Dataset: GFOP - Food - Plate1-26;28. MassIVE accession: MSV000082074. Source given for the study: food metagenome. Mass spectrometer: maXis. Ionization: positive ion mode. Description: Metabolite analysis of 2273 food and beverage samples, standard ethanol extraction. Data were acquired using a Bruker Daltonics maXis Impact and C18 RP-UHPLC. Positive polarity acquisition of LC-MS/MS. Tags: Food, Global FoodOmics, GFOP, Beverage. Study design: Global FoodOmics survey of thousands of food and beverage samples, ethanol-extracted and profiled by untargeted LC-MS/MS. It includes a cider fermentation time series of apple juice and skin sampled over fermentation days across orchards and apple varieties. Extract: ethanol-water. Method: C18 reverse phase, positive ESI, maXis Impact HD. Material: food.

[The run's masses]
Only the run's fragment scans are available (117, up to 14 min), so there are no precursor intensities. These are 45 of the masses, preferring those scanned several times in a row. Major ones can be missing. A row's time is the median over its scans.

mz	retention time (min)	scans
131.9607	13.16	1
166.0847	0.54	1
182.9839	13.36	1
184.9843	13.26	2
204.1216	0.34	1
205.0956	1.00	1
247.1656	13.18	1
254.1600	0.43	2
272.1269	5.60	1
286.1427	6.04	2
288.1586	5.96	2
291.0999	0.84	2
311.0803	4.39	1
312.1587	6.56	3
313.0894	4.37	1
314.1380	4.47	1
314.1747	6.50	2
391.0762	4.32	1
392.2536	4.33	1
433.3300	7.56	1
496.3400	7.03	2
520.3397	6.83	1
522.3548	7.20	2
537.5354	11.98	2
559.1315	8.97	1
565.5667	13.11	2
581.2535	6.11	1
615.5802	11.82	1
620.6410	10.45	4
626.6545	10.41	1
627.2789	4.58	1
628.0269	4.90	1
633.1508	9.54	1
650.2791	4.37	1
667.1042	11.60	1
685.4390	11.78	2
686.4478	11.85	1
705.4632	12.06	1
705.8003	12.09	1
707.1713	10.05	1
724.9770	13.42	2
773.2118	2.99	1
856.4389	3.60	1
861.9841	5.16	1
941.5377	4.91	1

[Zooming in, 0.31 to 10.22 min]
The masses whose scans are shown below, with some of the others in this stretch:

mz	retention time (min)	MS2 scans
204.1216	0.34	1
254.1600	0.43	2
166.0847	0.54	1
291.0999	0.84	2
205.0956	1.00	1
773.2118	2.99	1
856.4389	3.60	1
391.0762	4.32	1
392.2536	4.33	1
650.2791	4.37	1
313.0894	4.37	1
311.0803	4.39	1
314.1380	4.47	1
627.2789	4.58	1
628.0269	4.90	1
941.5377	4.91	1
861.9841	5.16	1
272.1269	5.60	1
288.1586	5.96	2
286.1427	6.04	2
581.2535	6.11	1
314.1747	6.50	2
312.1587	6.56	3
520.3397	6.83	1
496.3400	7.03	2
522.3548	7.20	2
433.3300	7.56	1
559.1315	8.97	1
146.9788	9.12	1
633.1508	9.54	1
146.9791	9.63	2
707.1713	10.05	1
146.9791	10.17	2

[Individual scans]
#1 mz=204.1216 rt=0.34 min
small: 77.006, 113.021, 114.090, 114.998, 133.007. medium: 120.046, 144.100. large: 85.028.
Ion formula C9H18NO4+; adduct and structure open. A better scan would help confirm this.
Annotated peaks:
- 114.090 C6H12NO+ (C3H6O3 lost)
- 85.028 C4H5O2+

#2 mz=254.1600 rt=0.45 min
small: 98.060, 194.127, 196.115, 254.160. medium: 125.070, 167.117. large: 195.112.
[M+H]+ of C11H19N5O2; a weak lead is Verpacamide A, NC(N)=NCCCC1NC(=O)C2CCCN2C1=O or something close to it. Likely class: Carboxylic acids and derivatives.
Annotated peaks:
- 254.160 C11H20N5O2+ precursor
- 195.112 C10H15N2O2+ (CH5N3 lost)
- 167.117 C9H15N2O+ (C2H5N3O lost)
- 125.070 C6H9N2O+
- 98.060 C5H8NO+

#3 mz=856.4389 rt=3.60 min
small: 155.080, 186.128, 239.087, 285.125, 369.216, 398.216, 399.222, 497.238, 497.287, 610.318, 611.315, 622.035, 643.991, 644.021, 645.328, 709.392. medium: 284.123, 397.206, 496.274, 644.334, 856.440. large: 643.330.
Ion C37H62N9O14+, likely [M+H]+ of C37H61N9O14; structure open. Likely class: Carboxylic acids and derivatives.
Annotated peaks:
- 856.440 C37H62N9O14+ precursor
- 186.128 C13H16N+
- 155.080 C7H11N2O2+
Structure candidates for C37H61N9O14 [M+H]+, most likely first:
- CCC(C)C(NC(=O)C(CCC(=O)O)NC(=O)CNC(=O)C1CCCN1C(=O)C(NC(=O)C(N)CC(N)=O)C(C)C)C(=O)NC(C(=O)NC(CCC(=O)O)C(=O)O)C(C)C (in silico) 0.07
- CC(C)CC(NC(=O)C(CCC(=O)O)NC(=O)CNC(=O)C1CCCN1C(=O)C(NC(=O)C(N)CC(N)=O)C(C)C)C(=O)NC(C(=O)NC(CCC(=O)O)C(=O)O)C(C)C (in silico) 0.04
- none of these 0.89

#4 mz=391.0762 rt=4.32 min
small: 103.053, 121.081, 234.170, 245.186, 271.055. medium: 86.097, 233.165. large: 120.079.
Unknown.

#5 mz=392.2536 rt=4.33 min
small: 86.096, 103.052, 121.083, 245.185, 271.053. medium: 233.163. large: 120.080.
[M+H]+ of C21H33N3O4; a weak lead is Phe-Leu-Ile, CCC(C)C(NC(=O)C(CC(C)C)NC(=O)C(N)Cc1ccccc1)C(=O)O or something close to it. Likely class: Polypeptides.
Annotated peaks:
- 245.185 C12H25N2O3+
- 233.163 C14H21N2O+
- 120.080 C8H10N+
- 86.096 C5H12N+

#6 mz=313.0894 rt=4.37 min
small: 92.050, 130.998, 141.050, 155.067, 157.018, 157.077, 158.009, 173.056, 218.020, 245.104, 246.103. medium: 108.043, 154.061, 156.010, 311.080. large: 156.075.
Tentative composition C12H18NaO8+. A better scan would help confirm this.
Annotated peaks:
- 173.056 C9H10NaO2+
- 155.067 C6H12NaO3+
- 141.050 C5H10NaO3+
Structure candidates for C12H18O8 [M+Na]+, most likely first:
- 2-(3-acetyloxypropanoyloxy)ethyl 3-acetyloxypropanoate, CC(=O)OCCC(=O)OCCOC(=O)CCOC(C)=O 0.10
- COC(=O)CCC(=O)OCCOC(=O)CCC(=O)OC 0.08
- none of these 0.82

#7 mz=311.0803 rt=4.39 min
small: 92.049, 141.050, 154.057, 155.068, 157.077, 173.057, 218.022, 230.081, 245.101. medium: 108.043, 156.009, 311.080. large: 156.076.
[M+H]+ of C12H14N4O4S, probably Sulfadimethoxine, COc1cc(NS(=O)(=O)c2ccc(N)cc2)nc(OC)n1.
Annotated peaks:
- 311.080 C12H15N4O4S+ precursor
- 245.101 C12H13N4O2+ (H2O2S lost)
- 218.022 C6H8N3O4S+ (*S(=O)(=O)Nc1cc(OC)nc(OC)n1)
- 156.076 C6H10N3O2+ (*Nc1cc(OC)nc(OC)n1)
- 156.009 C6H6NO2S+ (*S(=O)(=O)c1ccc(N)cc1)
- 108.043 C6H6NO+
- 92.049 C6H6N+ (*c1ccc(N)cc1)
Structure candidates for C12H14N4O4S [M+H]+, most likely first:
- Sulfadimethoxine, COc1cc(NS(=O)(=O)c2ccc(N)cc2)nc(OC)n1 0.78
- sulphamoprine, COc1cc(OC)nc(NS(=O)(=O)c2ccc(N)cc2)n1 0.09
- Sulfadoxine, COc1ncnc(NS(=O)(=O)c2ccc(N)cc2)c1OC 0.05
- none of these 0.08

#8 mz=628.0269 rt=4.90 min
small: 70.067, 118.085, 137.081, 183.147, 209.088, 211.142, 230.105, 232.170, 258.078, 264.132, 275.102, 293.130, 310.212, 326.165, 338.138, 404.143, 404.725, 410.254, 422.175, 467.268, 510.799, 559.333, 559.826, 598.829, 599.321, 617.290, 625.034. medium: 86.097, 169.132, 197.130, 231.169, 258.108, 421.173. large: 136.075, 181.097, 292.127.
Unassigned.

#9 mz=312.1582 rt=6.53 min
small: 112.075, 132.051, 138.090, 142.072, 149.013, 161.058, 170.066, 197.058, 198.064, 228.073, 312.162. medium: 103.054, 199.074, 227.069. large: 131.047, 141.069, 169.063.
[M+H]+ of C19H21NO3, probably Piperettine, O=C(C=CC=CC=Cc1ccc2c(c1)OCO2)N1CCCCC1. Likely class: Benzodioxoles.
Annotated peaks:
- 227.069 C14H11O3+ (*C(=O)C=CC=CC=Cc1ccc2c(c1)OCO2)
- 199.074 C13H11O2+ (*C=CC=CC=Cc1ccc2c(c1)OCO2)
- 197.058 C13H9O2+
- 169.063 C12H9O+
- 161.058 C10H9O2+
- 141.069 C11H9+
- 138.090 C8H12NO+ (*C=CC(=O)N1CCCCC1)
- 131.047 C9H7O+
- 103.054 C8H7+
Structure candidates for C19H21NO3 [M+H]+, most likely first:
- Piperettine, O=C(C=CC=CC=Cc1ccc2c(c1)OCO2)N1CCCCC1 0.71
- none of these 0.29

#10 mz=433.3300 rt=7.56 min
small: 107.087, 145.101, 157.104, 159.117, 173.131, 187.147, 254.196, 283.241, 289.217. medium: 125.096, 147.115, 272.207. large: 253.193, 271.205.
[M+H]+ of C27H44O4; a weak lead is Gitogenin, CC1CCC2(OC1)OC1CC3C4CCC5CC(O)C(O)CC5(C)C4CCC3(C)C1C2C or something close to it.
Annotated peaks:
- 283.241 C21H31+
- 271.205 C19H27O+
- 173.131 C13H17+
- 159.117 C12H15+
- 147.115 C11H15+
- 145.101 C11H13+
- 125.096 C8H13O+
Structure candidates for C27H44O4 [M+H]+, most likely first:
- Gitogenin, CC1CCC2(OC1)OC1CC3C4CCC5CC(O)C(O)CC5(C)C4CCC3(C)C1C2C 0.22
- Rockogenin, CC1CCC2(OC1)OC1CC3C4CCC5CC(O)CCC5(C)C4CC(O)C3(C)C1C2C 0.07
- Chlorogenin, CC1CCC2(OC1)OC1CC3C4CC(O)C5CC(O)CCC5(C)C4CCC3(C)C1C2C 0.05
- 5beta-spirostan-1beta,3alpha-diol, CC1CCC2(OC1)OC1CC3C4CCC5CC(O)CC(O)C5(C)C4CCC3(C)C1C2C 0.04
- none of these 0.62

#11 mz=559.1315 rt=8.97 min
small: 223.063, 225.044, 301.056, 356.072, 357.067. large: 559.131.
Reads as siloxane background ion. A better scan would help confirm this.

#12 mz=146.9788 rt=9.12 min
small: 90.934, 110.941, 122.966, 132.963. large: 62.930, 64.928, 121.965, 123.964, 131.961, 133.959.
Reads as inorganic or metal-containing ion.

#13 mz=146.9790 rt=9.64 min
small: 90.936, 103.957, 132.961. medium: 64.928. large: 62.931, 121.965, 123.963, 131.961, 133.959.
Reads as inorganic or metal-containing ion.

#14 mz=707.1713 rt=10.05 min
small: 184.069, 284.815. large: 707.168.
Reads as siloxane background ion. A better scan would help confirm this.

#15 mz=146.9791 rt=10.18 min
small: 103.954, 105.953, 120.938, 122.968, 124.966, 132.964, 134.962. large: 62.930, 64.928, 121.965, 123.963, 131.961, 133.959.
Reads as inorganic or metal-containing ion.

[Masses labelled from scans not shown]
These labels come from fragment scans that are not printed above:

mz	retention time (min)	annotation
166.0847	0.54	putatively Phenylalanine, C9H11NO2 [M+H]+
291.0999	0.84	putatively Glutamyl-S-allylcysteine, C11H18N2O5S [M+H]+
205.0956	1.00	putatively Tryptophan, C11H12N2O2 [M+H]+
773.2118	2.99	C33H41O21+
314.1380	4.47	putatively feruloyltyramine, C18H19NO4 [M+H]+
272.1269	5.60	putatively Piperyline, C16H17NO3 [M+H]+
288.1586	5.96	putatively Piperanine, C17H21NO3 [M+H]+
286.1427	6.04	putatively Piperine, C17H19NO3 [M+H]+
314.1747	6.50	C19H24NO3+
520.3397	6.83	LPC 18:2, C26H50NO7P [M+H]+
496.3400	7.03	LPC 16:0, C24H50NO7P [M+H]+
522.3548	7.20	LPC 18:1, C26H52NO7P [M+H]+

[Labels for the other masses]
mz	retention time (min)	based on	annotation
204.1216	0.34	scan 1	probably C9H18NO4+
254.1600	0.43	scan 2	tentatively Verpacamide A or an isomer, C11H19N5O2 [M+H]+
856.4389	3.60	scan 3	probably C37H61N9O14 [M+H]+
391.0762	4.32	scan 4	not assigned
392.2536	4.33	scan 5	tentatively Phe-Leu-Ile or an isomer, C21H33N3O4 [M+H]+
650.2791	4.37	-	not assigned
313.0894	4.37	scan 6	tentatively C12H18NaO8+
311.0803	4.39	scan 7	likely Sulfadimethoxine, C12H14N4O4S [M+H]+, often an added standard
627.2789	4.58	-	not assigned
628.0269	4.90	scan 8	not assigned
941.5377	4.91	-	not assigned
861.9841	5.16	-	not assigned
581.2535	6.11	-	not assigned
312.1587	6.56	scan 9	likely Piperettine, C19H21NO3 [M+H]+
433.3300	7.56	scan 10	tentatively Gitogenin or an isomer, C27H44O4 [M+H]+
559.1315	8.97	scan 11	probably a siloxane background ion
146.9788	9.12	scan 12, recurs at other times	probably an inorganic or metal-containing ion (perhaps background, or a peak's tail)
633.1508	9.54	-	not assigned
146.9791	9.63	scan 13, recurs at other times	probably an inorganic or metal-containing ion (perhaps background, or a peak's tail)
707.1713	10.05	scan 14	probably a siloxane background ion
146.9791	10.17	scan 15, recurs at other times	probably an inorganic or metal-containing ion (perhaps background, or a peak's tail)